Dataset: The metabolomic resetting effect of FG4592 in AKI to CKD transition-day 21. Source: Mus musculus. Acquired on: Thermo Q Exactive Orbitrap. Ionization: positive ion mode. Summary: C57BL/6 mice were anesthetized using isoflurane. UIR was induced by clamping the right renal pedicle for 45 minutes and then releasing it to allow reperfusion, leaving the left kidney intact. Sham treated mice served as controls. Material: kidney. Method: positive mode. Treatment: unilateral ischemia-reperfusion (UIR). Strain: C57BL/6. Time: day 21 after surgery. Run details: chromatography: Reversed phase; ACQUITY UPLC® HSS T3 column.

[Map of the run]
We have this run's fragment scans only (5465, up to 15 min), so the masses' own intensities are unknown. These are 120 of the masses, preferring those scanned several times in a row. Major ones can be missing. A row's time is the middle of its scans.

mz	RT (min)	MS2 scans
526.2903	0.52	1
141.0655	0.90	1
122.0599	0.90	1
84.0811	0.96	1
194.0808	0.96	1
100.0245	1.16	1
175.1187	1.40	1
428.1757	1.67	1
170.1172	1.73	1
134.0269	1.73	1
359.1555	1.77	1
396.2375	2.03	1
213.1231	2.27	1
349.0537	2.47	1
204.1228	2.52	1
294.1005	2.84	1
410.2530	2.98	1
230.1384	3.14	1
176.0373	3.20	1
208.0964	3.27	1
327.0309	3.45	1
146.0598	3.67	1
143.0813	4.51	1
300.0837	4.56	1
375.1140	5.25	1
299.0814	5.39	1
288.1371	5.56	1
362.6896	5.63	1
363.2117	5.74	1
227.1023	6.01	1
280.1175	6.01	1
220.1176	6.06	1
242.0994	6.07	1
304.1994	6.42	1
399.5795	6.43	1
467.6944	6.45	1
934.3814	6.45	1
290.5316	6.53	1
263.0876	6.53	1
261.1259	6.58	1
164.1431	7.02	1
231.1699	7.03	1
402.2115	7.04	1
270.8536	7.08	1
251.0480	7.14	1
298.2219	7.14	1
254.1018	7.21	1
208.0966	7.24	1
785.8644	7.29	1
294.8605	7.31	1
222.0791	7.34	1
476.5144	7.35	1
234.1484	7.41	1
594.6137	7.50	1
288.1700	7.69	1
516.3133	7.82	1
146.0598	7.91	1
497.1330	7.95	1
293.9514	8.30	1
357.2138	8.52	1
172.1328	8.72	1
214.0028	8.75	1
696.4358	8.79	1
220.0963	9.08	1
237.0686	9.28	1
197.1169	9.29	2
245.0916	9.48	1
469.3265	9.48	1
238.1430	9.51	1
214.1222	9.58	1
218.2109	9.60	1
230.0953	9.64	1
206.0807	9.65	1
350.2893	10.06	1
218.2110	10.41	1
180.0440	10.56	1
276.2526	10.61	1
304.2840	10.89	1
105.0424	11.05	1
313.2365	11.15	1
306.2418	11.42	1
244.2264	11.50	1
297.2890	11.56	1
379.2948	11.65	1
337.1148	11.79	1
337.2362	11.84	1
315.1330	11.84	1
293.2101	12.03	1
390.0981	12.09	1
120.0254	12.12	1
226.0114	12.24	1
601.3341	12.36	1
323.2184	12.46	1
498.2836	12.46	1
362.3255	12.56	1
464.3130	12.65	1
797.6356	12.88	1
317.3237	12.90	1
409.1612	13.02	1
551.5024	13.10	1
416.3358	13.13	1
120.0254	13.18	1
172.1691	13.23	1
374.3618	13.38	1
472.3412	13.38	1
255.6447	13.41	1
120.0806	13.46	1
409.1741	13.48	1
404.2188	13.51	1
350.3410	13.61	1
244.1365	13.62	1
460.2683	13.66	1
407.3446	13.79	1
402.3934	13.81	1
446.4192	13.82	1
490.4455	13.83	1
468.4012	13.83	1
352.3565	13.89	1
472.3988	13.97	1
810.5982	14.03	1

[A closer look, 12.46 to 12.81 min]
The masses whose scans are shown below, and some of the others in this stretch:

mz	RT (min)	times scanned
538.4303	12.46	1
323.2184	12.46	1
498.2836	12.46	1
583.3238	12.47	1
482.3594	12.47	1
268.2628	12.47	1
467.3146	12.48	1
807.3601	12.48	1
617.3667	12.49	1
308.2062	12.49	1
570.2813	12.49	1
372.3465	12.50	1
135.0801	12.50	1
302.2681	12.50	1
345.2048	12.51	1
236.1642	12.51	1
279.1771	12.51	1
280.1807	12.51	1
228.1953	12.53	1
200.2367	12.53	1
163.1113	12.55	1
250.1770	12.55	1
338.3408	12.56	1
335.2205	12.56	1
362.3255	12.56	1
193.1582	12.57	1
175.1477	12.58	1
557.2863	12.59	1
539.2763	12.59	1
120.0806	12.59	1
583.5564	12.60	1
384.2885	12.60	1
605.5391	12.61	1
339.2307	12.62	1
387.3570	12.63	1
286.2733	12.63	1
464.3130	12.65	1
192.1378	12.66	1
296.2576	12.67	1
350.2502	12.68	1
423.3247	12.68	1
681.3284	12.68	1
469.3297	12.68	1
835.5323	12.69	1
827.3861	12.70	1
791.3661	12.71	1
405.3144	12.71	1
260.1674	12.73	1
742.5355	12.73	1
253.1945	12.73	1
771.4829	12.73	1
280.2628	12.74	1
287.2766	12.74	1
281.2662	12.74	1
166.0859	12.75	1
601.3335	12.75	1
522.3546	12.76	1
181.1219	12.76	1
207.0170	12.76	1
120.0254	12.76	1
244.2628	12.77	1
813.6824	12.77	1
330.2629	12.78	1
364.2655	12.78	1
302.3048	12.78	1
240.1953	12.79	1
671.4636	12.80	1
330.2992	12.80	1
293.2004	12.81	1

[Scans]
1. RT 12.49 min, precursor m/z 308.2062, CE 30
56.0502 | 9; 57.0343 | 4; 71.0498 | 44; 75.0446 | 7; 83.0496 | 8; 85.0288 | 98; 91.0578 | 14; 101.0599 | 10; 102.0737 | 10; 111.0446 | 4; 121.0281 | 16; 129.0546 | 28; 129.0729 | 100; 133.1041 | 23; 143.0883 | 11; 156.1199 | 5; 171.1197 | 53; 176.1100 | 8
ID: Low-mass fragments fit 101.0599 C5H9O2+, 85.0288 C4H5O2+, 83.0496 C5H7O+, 75.0446 C3H7O2+, 71.0498 C4H7O+.

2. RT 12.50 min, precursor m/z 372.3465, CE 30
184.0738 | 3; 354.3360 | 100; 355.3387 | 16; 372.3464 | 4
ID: Ion formula C22H46NO3+; adduct and structure open.
Assigned peaks: 354.3360 C22H44NO2+; 372.3464 C22H46NO3+ (precursor)

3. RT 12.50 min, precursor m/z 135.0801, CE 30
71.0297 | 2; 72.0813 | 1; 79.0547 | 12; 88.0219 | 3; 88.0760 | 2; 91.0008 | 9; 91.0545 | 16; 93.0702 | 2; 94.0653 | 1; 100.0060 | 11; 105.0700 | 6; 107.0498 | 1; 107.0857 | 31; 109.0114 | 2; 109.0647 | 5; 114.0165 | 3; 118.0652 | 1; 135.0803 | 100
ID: C9H11O+; most likely C9H10O as [M+H]+. No structure assigned.
Candidates for C9H10O [M+H]+, with the chance of each: 2,4-Dimethylbenzaldehyde, Cc1ccc(C=O)c(C)c1 0.11; 3,4-Dimethylbenzaldehyde, Cc1ccc(C=O)cc1C 0.09; 3,5-Dimethylbenzaldehyde, Cc1cc(C)cc(C=O)c1 0.05; 2,3-Dimethylbenzaldehyde, Cc1cccc(C=O)c1C 0.04; none of these 0.71
Assigned peaks: 79.0547 C6H7+; 91.0545 C7H7+; 93.0702 C7H9+; 105.0700 C8H9+; 107.0498 C7H7O+; 107.0857 C8H11+; 109.0647 C7H9O+; 135.0803 C9H11O+ (precursor)

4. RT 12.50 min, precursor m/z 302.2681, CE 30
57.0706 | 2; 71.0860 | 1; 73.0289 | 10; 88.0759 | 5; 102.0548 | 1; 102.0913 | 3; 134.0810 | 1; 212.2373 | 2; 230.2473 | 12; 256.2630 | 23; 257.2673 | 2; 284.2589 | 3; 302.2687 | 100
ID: C17H36NO3+; most likely C17H35NO3 as [M+H]+. No structure assigned.
Assigned peaks: 57.0706 C4H9+; 71.0860 C5H11+; 73.0289 C3H5O2+; 88.0759 C4H10NO+; 102.0913 C5H12NO+; 134.0810 C5H12NO3+; 212.2373 C14H30N+; 230.2473 C14H32NO+; 256.2630 C16H34NO+; 284.2589 C17H34NO2+; 302.2687 C17H36NO3+ (precursor)

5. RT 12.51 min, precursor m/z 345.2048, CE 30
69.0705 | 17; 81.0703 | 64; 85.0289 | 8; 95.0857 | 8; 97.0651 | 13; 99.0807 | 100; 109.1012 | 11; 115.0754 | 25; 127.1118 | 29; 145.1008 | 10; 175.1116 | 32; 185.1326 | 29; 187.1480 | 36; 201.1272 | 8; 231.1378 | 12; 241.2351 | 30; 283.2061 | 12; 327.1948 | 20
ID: Ion formula C21H29O4+; adduct and structure open.
Assigned peaks: 69.0705 C5H9+; 81.0703 C6H9+; 85.0289 C4H5O2+; 95.0857 C7H11+; 97.0651 C6H9O+; 99.0807 C6H11O+; 109.1012 C8H13+; 115.0754 C6H11O2+; 127.1118 C8H15O+; 145.1008 C11H13+; 175.1116 C12H15O+; 185.1326 C14H17+; 187.1480 C14H19+; 201.1272 C14H17O+; 231.1378 C15H19O2+; 283.2061 C20H27O+; 327.1948 C21H27O3+

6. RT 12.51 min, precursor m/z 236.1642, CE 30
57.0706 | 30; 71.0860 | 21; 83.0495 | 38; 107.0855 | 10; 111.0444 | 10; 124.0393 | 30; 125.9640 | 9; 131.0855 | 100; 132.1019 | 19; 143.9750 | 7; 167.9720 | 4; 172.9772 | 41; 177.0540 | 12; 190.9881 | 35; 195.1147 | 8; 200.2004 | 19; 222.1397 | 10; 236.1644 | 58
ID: Ion formula C14H22NO2+; adduct and structure open.
Assigned peaks: 57.0706 C4H9+; 71.0860 C5H11+; 83.0495 C5H7O+; 107.0855 C8H11+; 111.0444 C6H7O2+; 124.0393 C6H6NO2+; 131.0855 C10H11+; 132.1019 C6H14NO2+; 236.1644 C14H22NO2+ (precursor)

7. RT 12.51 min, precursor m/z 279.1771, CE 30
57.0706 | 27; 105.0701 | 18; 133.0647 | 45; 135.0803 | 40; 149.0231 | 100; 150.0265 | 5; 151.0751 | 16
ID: Low-mass fragments fit 135.0803 C9H11O+, 105.0701 C8H9+. The spectrum may be mixed.

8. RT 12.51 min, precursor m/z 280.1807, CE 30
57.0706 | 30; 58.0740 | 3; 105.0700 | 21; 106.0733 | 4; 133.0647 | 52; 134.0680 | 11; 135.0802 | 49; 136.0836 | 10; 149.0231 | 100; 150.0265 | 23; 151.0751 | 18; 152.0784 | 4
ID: Low-mass fragments fit 105.0700 C8H9+.

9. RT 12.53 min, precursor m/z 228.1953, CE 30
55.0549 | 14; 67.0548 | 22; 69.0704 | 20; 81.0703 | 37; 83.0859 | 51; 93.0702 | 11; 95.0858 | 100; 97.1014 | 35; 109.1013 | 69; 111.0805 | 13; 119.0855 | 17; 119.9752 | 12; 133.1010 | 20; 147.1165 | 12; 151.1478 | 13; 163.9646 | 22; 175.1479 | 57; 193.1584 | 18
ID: Ion formula C13H26NO2+; adduct and structure open. Likely class: Fatty Acyls.
Assigned peaks: 55.0549 C4H7+; 67.0548 C5H7+; 69.0704 C5H9+; 81.0703 C6H9+; 83.0859 C6H11+; 93.0702 C7H9+; 95.0858 C7H11+; 97.1014 C7H13+; 109.1013 C8H13+; 111.0805 C7H11O+; 119.0855 C9H11+; 133.1010 C10H13+; 147.1165 C11H15+; 151.1478 C11H19+; 175.1479 C13H19+; 193.1584 C13H21O+

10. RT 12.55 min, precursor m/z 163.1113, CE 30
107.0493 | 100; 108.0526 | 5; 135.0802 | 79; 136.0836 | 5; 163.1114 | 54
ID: Ion formula C11H15O+; adduct and structure open.
Candidates for C11H16O2 [M+H-H2O]+, with the chance of each: 1-(4-ethoxyphenyl)propan-1-ol, CCOc1ccc(C(O)CC)cc1 0.18; none of these 0.82
Assigned peaks: 107.0493 C7H7O+; 135.0802 C9H11O+; 163.1114 C11H15O+ (precursor)

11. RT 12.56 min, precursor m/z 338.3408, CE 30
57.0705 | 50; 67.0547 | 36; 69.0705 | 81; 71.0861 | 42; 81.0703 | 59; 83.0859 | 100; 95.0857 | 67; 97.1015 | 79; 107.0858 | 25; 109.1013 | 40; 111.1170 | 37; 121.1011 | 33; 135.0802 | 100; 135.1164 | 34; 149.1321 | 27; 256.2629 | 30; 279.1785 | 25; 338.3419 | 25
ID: Tentative: FA 22:1 amide (C22H43NO, [M+H]+).
Assigned peaks: 57.0705 C4H9+; 67.0547 C5H7+; 69.0705 C5H9+; 71.0861 C5H11+; 81.0703 C6H9+; 83.0859 C6H11+; 95.0857 C7H11+; 97.1015 C7H13+; 107.0858 C8H11+; 109.1013 C8H13+; 111.1170 C8H15+; 121.1011 C9H13+; 135.1164 C10H15+; 149.1321 C11H17+; 338.3419 C22H44NO+ (precursor)

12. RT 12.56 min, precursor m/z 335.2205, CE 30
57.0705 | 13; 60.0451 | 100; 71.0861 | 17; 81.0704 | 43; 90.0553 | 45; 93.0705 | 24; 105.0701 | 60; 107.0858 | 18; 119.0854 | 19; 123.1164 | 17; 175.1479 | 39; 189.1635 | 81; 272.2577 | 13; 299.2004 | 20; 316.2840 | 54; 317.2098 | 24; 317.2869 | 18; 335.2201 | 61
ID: Neutral losses: 2 H2O to 299.2004, C6H10O4 to 189.1635. Low-mass fragments fit 119.0854 C9H11+, 107.0858 C8H11+, 105.0701 C8H9+, 93.0705 C7H9+, 90.0553 C3H8NO2+, 81.0704 C6H9+, 71.0861 C5H11+, 57.0705 C4H9+.

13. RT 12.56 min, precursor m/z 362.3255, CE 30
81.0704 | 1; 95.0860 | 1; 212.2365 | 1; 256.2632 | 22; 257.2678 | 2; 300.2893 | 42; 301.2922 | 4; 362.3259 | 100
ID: C20H44NO4+; most likely C20H43NO4 as [M+H]+. No structure assigned.
Candidates for C20H43NO4 [M+H]+, with the chance of each: CCCCCCCCCCCCN(CCOCCO)CCOCCO 0.36; none of these 0.64
Assigned peaks: 256.2632 C16H34NO+; 300.2893 C18H38NO2+; 362.3259 C20H44NO4+ (precursor)

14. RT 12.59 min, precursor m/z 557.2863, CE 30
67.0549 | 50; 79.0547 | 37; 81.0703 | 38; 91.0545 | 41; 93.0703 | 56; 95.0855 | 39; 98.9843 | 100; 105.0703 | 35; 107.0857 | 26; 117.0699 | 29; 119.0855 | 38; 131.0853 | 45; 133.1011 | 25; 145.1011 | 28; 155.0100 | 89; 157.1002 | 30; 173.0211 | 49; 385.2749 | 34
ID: Tentatively the lipid LPG 22:6 (C28H45O9P, [M+H]+).
Assigned peaks: 67.0549 C5H7+; 79.0547 C6H7+; 81.0703 C6H9+; 91.0545 C7H7+; 93.0703 C7H9+; 95.0855 C7H11+; 98.9843 H4O4P+; 105.0703 C8H9+; 107.0857 C8H11+; 117.0699 C9H9+; 119.0855 C9H11+; 131.0853 C10H11+; 133.1011 C10H13+; 145.1011 C11H13+; 155.0100 C3H8O5P+; 173.0211 C3H10O6P+; 385.2749 C25H37O3+

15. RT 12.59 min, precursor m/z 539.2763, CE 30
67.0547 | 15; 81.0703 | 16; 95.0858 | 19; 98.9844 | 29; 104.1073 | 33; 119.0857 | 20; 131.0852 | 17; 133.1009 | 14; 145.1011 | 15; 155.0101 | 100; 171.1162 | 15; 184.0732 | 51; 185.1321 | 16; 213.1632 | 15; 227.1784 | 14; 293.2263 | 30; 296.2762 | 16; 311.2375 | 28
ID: Appears at about the same time as scan 14, and the two masses fit one molecule, C28H45O9P, as [M+H]+ there and [M+H-H2O]+ here. Going by this scan only: Low-mass fragments fit 145.1011 C11H13+, 133.1009 C10H13+, 131.0852 C10H11+, 119.0857 C9H11+, 104.1073 C5H14NO+, 95.0858 C7H11+, 81.0703 C6H9+, 67.0547 C5H7+. Often a marker: 104.1073 (choline); isomers are possible.

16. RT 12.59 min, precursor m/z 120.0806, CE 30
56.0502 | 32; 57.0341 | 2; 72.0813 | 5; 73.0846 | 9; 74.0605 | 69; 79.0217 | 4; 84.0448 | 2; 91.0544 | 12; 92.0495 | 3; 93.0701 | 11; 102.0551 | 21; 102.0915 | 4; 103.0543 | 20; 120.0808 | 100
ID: Ion formula C8H10N+; adduct and structure open.

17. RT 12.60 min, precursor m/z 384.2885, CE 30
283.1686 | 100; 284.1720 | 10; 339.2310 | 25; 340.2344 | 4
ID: Ion formula C25H38NO2+; adduct and structure open.
Assigned peaks: 283.1686 C19H23O2+; 339.2310 C23H31O2+

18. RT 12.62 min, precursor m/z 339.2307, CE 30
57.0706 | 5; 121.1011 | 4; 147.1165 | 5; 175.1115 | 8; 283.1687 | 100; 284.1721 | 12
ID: Ion formula C23H31O2+; adduct and structure open.
Assigned peaks: 57.0706 C4H9+; 147.1165 C11H15+; 175.1115 C12H15O+; 283.1687 C19H23O2+

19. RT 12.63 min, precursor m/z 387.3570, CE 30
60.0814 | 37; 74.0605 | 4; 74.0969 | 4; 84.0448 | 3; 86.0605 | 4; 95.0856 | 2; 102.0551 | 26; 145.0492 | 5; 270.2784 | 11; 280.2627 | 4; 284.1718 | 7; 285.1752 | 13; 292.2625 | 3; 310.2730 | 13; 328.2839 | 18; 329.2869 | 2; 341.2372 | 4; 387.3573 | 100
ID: Ion formula probably C22H47N2O3+.
Assigned peaks: 60.0814 C3H10N+; 74.0605 C3H8NO+; 74.0969 C4H12N+; 84.0448 C4H6NO+; 86.0605 C4H8NO+; 95.0856 C7H11+; 102.0551 C4H8NO2+; 328.2839 C19H38NO3+; 387.3573 C22H47N2O3+ (precursor)

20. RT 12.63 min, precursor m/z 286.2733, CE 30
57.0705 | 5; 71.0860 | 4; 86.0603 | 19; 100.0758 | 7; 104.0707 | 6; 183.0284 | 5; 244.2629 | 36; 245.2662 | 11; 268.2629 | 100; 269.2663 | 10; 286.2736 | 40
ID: C17H36NO2+; most likely C17H35NO2 as [M+H]+. No structure assigned.
Assigned peaks: 57.0705 C4H9+; 71.0860 C5H11+; 86.0603 C4H8NO+; 100.0758 C5H10NO+; 104.0707 C4H10NO2+; 244.2629 C15H34NO+; 268.2629 C17H34NO+; 286.2736 C17H36NO2+ (precursor)

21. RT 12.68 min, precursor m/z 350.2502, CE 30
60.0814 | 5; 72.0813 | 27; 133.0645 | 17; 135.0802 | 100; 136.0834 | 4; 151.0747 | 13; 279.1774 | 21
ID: Low-mass fragments fit 135.0802 C9H11O+, 133.0645 C9H9O+, 72.0813 C4H10N+, 60.0814 C3H10N+. Candidate ion formulas, none certain: C21H36NOS+ 0.37.

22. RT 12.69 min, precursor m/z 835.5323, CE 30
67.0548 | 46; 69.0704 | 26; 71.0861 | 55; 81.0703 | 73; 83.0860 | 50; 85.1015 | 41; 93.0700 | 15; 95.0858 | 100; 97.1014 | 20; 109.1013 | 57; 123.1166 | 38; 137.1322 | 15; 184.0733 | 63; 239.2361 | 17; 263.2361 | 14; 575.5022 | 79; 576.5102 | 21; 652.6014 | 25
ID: Low-mass fragments fit 137.1322 C10H17+, 123.1166 C9H15+, 109.1013 C8H13+, 97.1014 C7H13+, 95.0858 C7H11+, 93.0700 C7H9+, 85.1015 C6H13+, 83.0860 C6H11+, 81.0703 C6H9+, 71.0861 C5H11+, 69.0704 C5H9+, 67.0548 C5H7+.

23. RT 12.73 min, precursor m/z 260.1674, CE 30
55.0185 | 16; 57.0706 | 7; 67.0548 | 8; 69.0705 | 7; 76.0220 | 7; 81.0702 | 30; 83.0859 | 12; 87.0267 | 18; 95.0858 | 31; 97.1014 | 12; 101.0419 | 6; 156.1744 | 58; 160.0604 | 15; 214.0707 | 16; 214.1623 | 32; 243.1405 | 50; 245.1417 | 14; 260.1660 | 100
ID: [M+H]+ of C13H25NO2S; best candidate, uncertain: 2-nonyl-1,3-thiazolidine-4-carboxylic acid, CCCCCCCCCC1NC(C(=O)O)CS1.
Candidates for C13H25NO2S [M+H]+, with the chance of each: 2-nonyl-1,3-thiazolidine-4-carboxylic acid, CCCCCCCCCC1NC(C(=O)O)CS1 0.54; none of these 0.46
Assigned peaks: 55.0185 C3H3O+; 57.0706 C4H9+; 67.0548 C5H7+; 69.0705 C5H9+; 76.0220 C2H6NS+; 81.0702 C6H9+; 83.0859 C6H11+; 87.0267 C4H7S+; 95.0858 C7H11+; 97.1014 C7H13+; 101.0419 C5H9S+; 156.1744 C10H22N+; 214.1623 C12H24NS+; 260.1660 C13H26NO2S+ (precursor)

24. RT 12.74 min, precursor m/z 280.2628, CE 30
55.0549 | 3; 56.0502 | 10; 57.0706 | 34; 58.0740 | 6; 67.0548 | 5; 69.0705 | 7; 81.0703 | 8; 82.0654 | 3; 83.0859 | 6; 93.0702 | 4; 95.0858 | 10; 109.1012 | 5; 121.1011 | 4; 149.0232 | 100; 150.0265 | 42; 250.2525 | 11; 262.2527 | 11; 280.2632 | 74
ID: Ion formula probably C18H34NO+.

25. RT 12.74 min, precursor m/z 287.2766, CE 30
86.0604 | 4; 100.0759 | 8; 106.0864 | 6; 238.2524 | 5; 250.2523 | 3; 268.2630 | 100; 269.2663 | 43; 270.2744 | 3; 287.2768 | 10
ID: C17H36NO2+; most likely C17H35NO2 as [M+H]+. No structure assigned. The selected precursor is its M+1 isotope peak.

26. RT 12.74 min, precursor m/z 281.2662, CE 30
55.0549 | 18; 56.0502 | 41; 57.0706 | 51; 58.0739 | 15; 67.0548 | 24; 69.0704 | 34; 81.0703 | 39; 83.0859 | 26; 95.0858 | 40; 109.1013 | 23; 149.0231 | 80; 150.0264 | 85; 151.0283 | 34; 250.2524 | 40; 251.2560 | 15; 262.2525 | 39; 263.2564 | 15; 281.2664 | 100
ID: Ion formula probably C18H34NO+. The selected precursor is its M+1 isotope peak.

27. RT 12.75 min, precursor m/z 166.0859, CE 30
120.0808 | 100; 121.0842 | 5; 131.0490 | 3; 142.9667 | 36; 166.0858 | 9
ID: Ion formula C9H12NO2+; adduct and structure open. Likely class: Carboxylic acids and derivatives. A better scan would help confirm this.
Assigned peaks: 120.0808 C8H10N+; 166.0858 C9H12NO2+ (precursor)

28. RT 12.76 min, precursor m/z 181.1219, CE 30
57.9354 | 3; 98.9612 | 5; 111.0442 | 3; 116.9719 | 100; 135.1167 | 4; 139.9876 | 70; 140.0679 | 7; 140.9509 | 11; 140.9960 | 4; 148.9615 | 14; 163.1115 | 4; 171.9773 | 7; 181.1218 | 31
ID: Ion formula probably C11H17O2+. The call may need more than this one scan. Some main peaks are unassigned, so the spectrum may be mixed. The spectrum may be mixed.

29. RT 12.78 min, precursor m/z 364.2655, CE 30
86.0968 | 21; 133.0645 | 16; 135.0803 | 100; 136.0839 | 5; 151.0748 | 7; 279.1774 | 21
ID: Low-mass fragments fit 135.0803 C9H11O+, 86.0968 C5H12N+. Candidate ion formulas, none certain: C22H38NOS+ 0.18.

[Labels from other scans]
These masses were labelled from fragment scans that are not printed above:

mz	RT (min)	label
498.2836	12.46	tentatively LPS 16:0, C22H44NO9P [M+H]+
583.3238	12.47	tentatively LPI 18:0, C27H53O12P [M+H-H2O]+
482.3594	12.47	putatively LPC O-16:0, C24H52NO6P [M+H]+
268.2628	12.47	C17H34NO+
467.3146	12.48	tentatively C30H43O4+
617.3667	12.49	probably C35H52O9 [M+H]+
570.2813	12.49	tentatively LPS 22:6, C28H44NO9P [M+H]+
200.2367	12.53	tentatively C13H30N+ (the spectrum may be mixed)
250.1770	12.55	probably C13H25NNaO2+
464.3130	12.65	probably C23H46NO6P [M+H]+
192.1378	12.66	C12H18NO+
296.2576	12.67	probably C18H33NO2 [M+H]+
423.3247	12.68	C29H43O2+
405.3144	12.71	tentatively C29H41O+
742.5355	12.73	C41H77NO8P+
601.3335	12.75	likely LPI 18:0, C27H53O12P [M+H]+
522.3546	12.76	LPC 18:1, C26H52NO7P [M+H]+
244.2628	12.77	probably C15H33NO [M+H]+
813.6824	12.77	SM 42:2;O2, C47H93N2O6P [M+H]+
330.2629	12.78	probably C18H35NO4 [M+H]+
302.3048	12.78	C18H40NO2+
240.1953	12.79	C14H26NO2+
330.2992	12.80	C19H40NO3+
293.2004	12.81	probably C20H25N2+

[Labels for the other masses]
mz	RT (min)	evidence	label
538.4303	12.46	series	likely a PEG-type polymer or detergent, in a series 44.026 Da apart in neutral mass
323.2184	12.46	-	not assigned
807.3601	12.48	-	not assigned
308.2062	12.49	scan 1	not assigned
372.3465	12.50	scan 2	C22H46NO3+
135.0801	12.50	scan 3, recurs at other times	probably C9H10O [M+H]+ (perhaps background, or a peak's tail)
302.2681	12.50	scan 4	probably C17H35NO3 [M+H]+
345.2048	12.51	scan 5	C21H29O4+
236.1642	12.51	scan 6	C14H22NO2+
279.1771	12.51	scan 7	not assigned
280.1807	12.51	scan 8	not assigned
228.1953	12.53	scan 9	C13H26NO2+
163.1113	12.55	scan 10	C11H15O+
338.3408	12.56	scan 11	tentatively FA 22:1 amide or an isomer, C22H43NO [M+H]+, usually a lab contaminant
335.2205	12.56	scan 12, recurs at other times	not assigned (perhaps background, or a peak's tail)
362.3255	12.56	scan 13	probably C20H43NO4 [M+H]+, in a PEG-type series, so probably a contaminant
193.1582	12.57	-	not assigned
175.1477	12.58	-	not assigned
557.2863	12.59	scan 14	tentatively LPG 22:6, C28H45O9P [M+H]+
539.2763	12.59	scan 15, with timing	probably [M+H-H2O]+ of the molecule that gives 557.2863 (tentatively LPG 22:6)
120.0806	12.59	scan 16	probably C8H10N+
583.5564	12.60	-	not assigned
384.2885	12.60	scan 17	C25H38NO2+
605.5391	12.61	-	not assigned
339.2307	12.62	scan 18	C23H31O2+
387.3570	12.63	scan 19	tentatively C22H47N2O3+
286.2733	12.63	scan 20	probably C17H35NO2 [M+H]+
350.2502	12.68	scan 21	not assigned
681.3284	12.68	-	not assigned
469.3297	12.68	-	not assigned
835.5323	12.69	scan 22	not assigned
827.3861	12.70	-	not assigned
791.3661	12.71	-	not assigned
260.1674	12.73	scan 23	tentatively 2-nonyl-1,3-thiazolidine-4-carboxylic acid, C13H25NO2S [M+H]+
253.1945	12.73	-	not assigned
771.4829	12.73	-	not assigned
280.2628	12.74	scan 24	tentatively C18H34NO+
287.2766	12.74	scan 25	perhaps an isotope peak of C17H36NO2+
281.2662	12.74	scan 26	perhaps an isotope peak of C18H34NO+
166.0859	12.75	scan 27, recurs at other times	probably C9H12NO2+ (perhaps background, or a peak's tail)
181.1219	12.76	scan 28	tentatively C11H17O2+ (the spectrum may be mixed)
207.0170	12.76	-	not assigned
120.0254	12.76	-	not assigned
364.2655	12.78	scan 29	not assigned
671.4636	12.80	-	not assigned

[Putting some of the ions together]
- At 12.59 min, 2 masses probably come from one molecule, tentatively LPG 22:6 (C28H45O9P): 557.2863 [M+H]+ and 539.2763 [M+H-H2O]+.